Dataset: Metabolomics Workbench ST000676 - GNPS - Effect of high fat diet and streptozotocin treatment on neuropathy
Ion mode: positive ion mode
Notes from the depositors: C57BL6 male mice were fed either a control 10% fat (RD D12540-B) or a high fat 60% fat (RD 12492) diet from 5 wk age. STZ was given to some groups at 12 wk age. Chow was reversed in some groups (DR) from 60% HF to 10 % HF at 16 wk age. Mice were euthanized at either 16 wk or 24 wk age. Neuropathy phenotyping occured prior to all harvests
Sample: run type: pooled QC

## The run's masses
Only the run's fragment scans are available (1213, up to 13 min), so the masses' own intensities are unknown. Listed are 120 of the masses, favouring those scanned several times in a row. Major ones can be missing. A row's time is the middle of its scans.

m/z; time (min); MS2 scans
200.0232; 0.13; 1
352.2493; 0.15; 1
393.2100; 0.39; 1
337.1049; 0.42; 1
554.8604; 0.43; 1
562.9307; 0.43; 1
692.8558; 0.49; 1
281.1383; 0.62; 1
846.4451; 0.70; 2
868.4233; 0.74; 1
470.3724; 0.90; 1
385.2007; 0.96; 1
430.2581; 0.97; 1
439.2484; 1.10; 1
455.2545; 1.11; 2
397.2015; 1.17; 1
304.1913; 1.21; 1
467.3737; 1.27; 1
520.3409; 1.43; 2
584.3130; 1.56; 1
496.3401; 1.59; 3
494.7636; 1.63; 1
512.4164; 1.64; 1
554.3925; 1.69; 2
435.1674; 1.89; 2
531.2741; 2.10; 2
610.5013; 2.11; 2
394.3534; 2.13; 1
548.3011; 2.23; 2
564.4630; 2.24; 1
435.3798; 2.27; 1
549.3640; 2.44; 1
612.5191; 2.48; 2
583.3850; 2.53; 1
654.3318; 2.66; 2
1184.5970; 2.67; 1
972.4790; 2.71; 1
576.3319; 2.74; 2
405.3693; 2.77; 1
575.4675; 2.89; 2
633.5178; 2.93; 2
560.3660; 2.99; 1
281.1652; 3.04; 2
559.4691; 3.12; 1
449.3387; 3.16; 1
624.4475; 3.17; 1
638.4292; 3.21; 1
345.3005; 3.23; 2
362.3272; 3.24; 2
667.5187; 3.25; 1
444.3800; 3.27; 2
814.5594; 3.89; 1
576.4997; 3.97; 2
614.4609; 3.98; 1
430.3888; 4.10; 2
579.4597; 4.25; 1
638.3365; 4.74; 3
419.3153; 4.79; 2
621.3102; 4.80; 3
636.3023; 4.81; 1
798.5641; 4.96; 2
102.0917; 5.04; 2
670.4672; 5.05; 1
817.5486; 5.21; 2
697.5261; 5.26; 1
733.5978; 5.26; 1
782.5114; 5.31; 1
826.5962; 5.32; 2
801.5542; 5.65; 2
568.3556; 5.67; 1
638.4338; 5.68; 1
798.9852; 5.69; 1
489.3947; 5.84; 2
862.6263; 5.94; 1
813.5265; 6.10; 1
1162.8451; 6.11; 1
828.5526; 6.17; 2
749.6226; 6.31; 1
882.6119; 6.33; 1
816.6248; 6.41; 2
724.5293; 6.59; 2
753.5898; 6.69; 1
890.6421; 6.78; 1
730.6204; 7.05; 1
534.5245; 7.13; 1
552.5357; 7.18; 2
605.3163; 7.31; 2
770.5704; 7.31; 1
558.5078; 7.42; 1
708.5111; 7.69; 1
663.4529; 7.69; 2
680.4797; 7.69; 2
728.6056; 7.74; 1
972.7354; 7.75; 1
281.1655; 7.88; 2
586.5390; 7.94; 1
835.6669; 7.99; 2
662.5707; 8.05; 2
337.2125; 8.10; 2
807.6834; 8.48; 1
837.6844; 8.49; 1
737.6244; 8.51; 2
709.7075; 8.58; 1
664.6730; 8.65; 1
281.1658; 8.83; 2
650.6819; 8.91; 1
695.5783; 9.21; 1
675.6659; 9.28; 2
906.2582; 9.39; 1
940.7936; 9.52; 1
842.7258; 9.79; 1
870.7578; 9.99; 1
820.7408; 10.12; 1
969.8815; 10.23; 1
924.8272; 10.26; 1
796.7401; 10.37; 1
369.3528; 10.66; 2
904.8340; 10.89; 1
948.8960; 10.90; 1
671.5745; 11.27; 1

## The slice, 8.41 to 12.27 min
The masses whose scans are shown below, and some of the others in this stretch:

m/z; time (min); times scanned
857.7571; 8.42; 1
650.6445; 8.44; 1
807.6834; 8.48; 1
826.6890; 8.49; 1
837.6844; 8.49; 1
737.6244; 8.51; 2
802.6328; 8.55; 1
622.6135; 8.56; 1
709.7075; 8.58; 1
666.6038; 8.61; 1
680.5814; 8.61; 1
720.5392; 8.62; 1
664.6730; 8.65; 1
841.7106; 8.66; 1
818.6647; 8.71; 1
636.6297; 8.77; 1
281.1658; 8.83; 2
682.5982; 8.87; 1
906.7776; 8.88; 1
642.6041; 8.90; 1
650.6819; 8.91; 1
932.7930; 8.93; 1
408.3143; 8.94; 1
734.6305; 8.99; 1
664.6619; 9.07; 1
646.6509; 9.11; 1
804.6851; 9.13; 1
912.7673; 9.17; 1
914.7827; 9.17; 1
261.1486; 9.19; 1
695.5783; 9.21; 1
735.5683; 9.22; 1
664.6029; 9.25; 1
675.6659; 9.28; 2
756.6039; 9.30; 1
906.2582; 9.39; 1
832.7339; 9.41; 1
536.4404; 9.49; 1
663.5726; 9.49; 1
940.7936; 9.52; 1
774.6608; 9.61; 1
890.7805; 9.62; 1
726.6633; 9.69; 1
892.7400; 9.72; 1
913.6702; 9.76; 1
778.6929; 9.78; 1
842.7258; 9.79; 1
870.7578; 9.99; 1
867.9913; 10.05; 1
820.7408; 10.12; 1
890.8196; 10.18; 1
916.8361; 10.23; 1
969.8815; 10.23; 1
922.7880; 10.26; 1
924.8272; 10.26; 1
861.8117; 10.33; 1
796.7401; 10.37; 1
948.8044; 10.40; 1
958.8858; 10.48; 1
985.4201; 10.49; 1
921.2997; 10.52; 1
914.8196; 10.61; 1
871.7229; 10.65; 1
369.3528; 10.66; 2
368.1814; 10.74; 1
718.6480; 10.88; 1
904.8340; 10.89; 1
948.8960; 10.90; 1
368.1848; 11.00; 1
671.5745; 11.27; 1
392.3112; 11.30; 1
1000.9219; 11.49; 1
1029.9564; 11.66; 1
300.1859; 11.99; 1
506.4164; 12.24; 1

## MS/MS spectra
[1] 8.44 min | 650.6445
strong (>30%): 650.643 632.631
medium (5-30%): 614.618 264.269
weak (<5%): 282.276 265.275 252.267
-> Ion formula C42H84NO3+; adduct and structure open.
Annotated peaks:
- 264.269: C18H34N+
- 632.631: C42H82NO2+ (loss of H2O)
- 650.643: precursor

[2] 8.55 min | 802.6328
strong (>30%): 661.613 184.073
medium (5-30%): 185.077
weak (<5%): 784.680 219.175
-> Ion formula C45H89NO8P+; adduct and structure open.
Annotated peaks:
- 184.073: C5H15NO4P+
- 661.613: C43H81O4+ (loss of C2H8NO4P)

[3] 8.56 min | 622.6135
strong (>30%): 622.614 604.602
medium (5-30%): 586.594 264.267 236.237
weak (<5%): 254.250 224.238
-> Tentatively the lipid Cer 40:1;O2 (C40H79NO3, [M+H]+).
Annotated peaks:
- 236.237: C16H30N+
- 264.267: C18H34N+
- 586.594: C40H76NO+ (loss of 2 H2O)
- 604.602: C40H78NO2+ (loss of H2O)
- 622.614: precursor

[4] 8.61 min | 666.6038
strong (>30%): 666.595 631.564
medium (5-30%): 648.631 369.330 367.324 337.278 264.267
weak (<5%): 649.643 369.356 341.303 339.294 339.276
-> C41H80NO5+; most likely C41H76O5 as [M+NH4]+. No structure assigned.
Annotated peaks:
- 264.267: C18H34N+
- 631.564: C41H75O4+ (loss of H2O + NH3)

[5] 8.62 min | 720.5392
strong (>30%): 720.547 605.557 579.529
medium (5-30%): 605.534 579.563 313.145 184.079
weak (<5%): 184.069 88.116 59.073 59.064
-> Tentative composition C39H77NO8P+. The selected precursor is its M+2 isotope peak.

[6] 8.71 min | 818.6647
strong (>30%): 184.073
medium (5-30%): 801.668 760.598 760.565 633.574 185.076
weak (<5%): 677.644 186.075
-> PC 38:0, C46H92NO8P, [M+H]+; phosphatidylcholine by its class-specific fragments.
Annotated peaks:
- 184.073: C5H15NO4P+

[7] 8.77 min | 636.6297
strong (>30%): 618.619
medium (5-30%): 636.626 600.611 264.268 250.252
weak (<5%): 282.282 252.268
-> C41H82NO3+; most likely C41H81NO3 as [M+H]+. No structure assigned. Likely class: Sphingolipids.
Annotated peaks:
- 250.252: C17H32N+
- 264.268: C18H34N+
- 600.611: C41H78NO+ (loss of 2 H2O)
- 618.619: C41H80NO2+ (loss of H2O)
- 636.626: precursor

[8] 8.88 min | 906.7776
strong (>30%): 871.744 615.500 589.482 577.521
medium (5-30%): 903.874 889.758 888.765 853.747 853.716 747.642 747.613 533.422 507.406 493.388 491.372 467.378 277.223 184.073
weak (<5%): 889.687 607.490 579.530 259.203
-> Tentative composition C55H104NO8+.
Annotated peaks:
- 491.372: C30H51O5+
- 493.388: C30H53O5+
- 507.406: C31H55O5+
- 533.422: C33H57O5+
- 577.521: C37H69O4+
- 589.482: C37H65O5+
- 747.613: C46H83O7+ (loss of C9H21NO)
- 853.747: C52H101O8+ (loss of C3H3N)
- 871.744: C55H99O7+ (loss of H2O + NH3)
- 888.765: C55H102NO7+ (loss of H2O)

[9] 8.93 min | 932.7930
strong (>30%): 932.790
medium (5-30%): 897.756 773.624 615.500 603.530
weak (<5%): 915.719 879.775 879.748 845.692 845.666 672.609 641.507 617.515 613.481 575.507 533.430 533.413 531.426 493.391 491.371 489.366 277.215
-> Tentative composition C57H106NO8+.
Annotated peaks:
- 277.215: C18H29O2+
- 491.371: C30H51O5+
- 493.391: C30H53O5+
- 531.426: C30H59O7+
- 575.507: C37H67O4+
- 615.500: C39H67O5+
- 617.515: C39H69O5+
- 845.692: C52H93O8+ (loss of C5H13N)
- 879.748: C57H99O6+ (loss of 2 H2O + NH3)
- 897.756: C57H101O7+ (loss of H2O + NH3)
- 932.790: precursor

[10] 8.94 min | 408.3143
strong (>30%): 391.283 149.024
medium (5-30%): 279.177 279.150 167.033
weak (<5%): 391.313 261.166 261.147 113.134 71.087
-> C24H42NO4+; most likely C24H38O4 as [M+NH4]+. No structure assigned.
Annotated peaks:
- 149.024: C8H5O3+
- 167.033: C8H7O4+
- 391.283: C24H39O4+ (loss of NH3)

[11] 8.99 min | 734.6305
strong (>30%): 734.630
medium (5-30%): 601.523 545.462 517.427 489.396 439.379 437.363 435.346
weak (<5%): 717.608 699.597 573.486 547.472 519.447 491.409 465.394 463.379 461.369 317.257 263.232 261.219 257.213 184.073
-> Ion formula C45H84NO6+; adduct and structure open.
Annotated peaks:
- 257.213: C15H29O3+
- 435.346: C27H47O4+
- 437.363: C27H49O4+
- 439.379: C27H51O4+
- 463.379: C29H51O4+
- 465.394: C29H53O4+
- 489.396: C31H53O4+
- 491.409: C31H55O4+
- 517.427: C33H57O4+
- 547.472: C35H63O4+ (loss of C10H21NO2)
- 573.486: C37H65O4+ (loss of C8H19NO2)
- 734.630: precursor

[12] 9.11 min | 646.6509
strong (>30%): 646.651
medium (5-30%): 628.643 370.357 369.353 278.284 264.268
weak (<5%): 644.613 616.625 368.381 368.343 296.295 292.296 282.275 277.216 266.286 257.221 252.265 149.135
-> Ion formula C43H84NO2+; adduct and structure open. This ion alone may not settle the call.
Annotated peaks:
- 264.268: C18H34N+
- 277.216: C18H29O2+
- 278.284: C19H36N+
- 296.295: C19H38NO+
- 628.643: C43H82NO+ (loss of H2O)
- 646.651: precursor

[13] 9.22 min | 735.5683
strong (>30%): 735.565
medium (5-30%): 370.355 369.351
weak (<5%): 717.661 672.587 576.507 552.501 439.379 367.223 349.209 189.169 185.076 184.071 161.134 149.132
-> Probably CE 22:6;O, C49H76O3, as [M+Na]+. This ion alone may not settle the call.
Annotated peaks:
- 149.132: C11H17+
- 367.223: C22H32NaO3+
- 735.565: precursor

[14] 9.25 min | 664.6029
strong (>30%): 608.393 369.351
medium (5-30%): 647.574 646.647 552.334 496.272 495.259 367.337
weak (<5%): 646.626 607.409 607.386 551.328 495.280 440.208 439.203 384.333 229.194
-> [M+NH4]+ of CE 18:3, C45H74O2 (rule-based lipid annotation). The chain is known only by its carbons and double bonds.
Annotated peaks:
- 367.337: C27H43+
- 369.351: C27H45+
- 647.574: C45H75O2+ (loss of NH3)

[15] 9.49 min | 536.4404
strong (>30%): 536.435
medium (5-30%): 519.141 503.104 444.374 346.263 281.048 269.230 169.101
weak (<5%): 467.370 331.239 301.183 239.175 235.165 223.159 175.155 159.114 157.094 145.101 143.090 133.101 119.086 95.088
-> Fragments with one fitting formula: 169.101 C13H13+, 145.101 C11H13+, 133.101 C10H13+, 119.086 C9H11+.

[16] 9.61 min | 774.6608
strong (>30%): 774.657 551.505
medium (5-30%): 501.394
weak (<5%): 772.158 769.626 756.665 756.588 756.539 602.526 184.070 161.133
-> C48H88NO6+; most likely C48H84O6 as [M+NH4]+. No structure assigned. Likely class: Glycerolipids.
Annotated peaks:
- 501.394: C32H53O4+
- 551.505: C35H67O4+
- 774.657: precursor

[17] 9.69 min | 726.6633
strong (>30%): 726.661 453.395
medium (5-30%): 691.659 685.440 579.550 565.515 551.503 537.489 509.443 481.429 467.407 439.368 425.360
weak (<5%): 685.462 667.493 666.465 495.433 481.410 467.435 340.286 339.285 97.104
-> The ion is best explained as C44H88NO6+.
Annotated peaks:
- 340.286: C20H38NO3+
- 453.395: C28H53O4+
- 537.489: C34H65O4+ (loss of C10H23NO2)
- 551.503: C35H67O4+ (loss of C9H21NO2)
- 579.550: C41H71O+
- 726.661: precursor

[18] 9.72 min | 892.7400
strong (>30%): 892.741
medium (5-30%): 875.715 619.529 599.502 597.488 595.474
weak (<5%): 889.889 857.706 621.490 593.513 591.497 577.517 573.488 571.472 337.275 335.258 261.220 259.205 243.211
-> triacylglycerol; TG 54:8; C57H94O6; [M+NH4]+.
Annotated peaks:
- 261.220: C18H29O+
- 337.275: C21H37O3+
- 571.472: C37H63O4+
- 573.488: C37H65O4+
- 577.517: C37H69O4+
- 593.513: C37H69O5+
- 595.474: C39H63O4+
- 597.488: C39H65O4+
- 599.502: C39H67O4+
- 619.529: C39H71O5+
- 621.490: C41H65O4+
- 857.706: C57H93O5+ (loss of H2O + NH3)
- 875.715: C57H95O6+ (loss of NH3)
- 892.741: precursor

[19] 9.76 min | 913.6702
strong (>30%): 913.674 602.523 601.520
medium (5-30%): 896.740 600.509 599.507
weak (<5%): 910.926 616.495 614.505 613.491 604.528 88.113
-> Elutes with scan 18, and together they fit one molecule, C57H94O6, as [M+NH4]+ there and [M+K]+ here. That would make the ion C57H94KO6+.

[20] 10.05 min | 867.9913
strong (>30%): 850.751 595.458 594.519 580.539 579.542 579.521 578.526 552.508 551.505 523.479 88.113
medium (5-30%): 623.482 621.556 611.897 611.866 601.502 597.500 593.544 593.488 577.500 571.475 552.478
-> Fragments with one fitting formula: 88.113 C5H14N+.

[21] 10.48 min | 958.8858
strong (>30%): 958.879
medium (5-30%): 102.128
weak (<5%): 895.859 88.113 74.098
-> Tentative composition C61H116NO6+. This scan alone may not settle the call.

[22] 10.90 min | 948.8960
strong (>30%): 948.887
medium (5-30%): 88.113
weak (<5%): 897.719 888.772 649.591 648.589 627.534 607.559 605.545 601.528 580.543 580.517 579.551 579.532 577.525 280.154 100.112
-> Fragments with one fitting formula: 100.112 C6H14N+, 88.113 C5H14N+.

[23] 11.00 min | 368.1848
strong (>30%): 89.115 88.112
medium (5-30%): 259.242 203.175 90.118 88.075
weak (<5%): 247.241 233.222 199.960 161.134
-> Fragments with one fitting formula: 88.112 C5H14N+, 88.075 C4H10NO+.

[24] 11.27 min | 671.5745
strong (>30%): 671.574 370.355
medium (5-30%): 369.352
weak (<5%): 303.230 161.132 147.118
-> Tentatively the lipid CE 18:2 (C45H76O2, [M+Na]+).
Annotated peaks:
- 303.230: C18H32NaO2+
- 671.574: precursor

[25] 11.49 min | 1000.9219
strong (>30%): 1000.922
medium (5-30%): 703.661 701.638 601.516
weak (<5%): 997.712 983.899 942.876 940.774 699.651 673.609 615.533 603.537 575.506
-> Ion formula C64H122NO6+; adduct and structure open.
Annotated peaks:
- 575.506: C37H67O4+
- 601.516: C39H69O4+
- 603.537: C39H71O4+
- 615.533: C40H71O4+
- 699.651: C43H87O6+
- 703.661: C46H87O4+
- 983.899: C64H119O6+ (loss of NH3)
- 1000.922: precursor

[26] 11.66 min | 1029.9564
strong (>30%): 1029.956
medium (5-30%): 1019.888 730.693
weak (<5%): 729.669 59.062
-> Ion formula C65H125N2O6+; adduct and structure open. This ion alone may not settle the call.
Annotated peaks:
- 729.669: C43H89N2O6+
- 730.693: C44H92NO6+
- 1029.956: precursor

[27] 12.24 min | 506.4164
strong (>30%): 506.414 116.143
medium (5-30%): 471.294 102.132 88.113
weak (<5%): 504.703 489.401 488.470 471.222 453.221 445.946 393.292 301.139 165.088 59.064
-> Fragments with one fitting formula: 116.143 C7H18N+, 88.113 C5H14N+.

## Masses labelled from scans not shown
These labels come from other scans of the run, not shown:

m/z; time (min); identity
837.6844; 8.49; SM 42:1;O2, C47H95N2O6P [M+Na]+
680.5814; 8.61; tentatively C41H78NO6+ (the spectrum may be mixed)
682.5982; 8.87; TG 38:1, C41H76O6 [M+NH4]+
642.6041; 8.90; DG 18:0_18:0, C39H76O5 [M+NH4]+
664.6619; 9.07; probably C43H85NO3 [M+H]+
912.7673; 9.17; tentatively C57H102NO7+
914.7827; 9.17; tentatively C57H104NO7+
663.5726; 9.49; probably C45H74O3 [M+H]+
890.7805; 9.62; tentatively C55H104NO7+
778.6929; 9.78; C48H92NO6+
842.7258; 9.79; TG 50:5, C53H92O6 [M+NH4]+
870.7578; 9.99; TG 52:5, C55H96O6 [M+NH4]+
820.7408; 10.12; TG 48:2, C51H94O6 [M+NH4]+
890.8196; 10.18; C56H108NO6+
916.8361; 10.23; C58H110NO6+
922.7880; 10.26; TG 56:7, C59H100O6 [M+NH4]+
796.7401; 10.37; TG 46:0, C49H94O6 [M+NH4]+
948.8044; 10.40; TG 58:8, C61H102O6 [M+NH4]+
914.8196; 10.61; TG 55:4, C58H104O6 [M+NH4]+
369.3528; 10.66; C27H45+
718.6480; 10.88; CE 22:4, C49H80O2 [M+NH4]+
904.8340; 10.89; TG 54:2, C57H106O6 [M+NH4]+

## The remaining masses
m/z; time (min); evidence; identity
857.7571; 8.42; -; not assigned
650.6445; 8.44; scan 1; C42H84NO3+
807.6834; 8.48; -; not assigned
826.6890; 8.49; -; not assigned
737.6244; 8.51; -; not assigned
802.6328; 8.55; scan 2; C45H89NO8P+
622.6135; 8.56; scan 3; tentatively Cer 40:1;O2, C40H79NO3 [M+H]+
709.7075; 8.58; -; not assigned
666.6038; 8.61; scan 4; probably C41H76O5 [M+NH4]+
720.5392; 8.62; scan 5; perhaps an isotope peak of C39H77NO8P+
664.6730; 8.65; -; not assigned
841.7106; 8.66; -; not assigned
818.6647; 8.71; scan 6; PC 38:0, C46H92NO8P [M+H]+
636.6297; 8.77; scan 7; probably C41H81NO3 [M+H]+
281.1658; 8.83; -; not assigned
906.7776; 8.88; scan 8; tentatively C55H104NO8+
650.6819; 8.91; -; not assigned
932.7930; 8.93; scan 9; tentatively C57H106NO8+
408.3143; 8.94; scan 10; probably C24H38O4 [M+NH4]+
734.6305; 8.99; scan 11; C45H84NO6+
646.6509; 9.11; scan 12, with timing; probably [M+H-H2O]+ of the molecule that gives 664.6619 (C43H85NO3)
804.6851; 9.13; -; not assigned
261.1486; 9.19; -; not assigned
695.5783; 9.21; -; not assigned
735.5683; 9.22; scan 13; likely CE 22:6;O, C49H76O3 [M+Na]+
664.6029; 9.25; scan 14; CE 18:3, C45H74O2 [M+NH4]+
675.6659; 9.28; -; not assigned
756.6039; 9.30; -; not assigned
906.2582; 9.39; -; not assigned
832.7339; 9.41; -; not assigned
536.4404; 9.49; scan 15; not assigned
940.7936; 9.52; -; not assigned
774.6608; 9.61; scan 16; probably C48H84O6 [M+NH4]+
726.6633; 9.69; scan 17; C44H88NO6+
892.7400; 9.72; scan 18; TG 54:8, C57H94O6 [M+NH4]+
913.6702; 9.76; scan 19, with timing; probably [M+K]+ of the molecule that gives 892.7400 (TG 54:8)
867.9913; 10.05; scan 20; not assigned
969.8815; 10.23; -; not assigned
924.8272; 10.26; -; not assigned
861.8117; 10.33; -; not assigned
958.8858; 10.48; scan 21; tentatively C61H116NO6+
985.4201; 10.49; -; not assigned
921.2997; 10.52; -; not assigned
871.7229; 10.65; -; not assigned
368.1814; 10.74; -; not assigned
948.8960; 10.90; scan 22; not assigned
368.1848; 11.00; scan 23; not assigned
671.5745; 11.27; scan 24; tentatively CE 18:2, C45H76O2 [M+Na]+
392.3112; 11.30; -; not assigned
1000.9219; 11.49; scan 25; C64H122NO6+
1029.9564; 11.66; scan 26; probably C65H125N2O6+
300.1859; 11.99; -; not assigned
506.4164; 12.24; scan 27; not assigned

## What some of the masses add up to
- At 9.07 min, 2 masses probably come from one molecule, C43H85NO3: 664.6619 [M+H]+ and 646.6509 [M+H-H2O]+.
- At 9.72 min, 2 masses probably come from one molecule, TG 54:8 (C57H94O6): 892.7400 [M+NH4]+ and 913.6702 [M+K]+.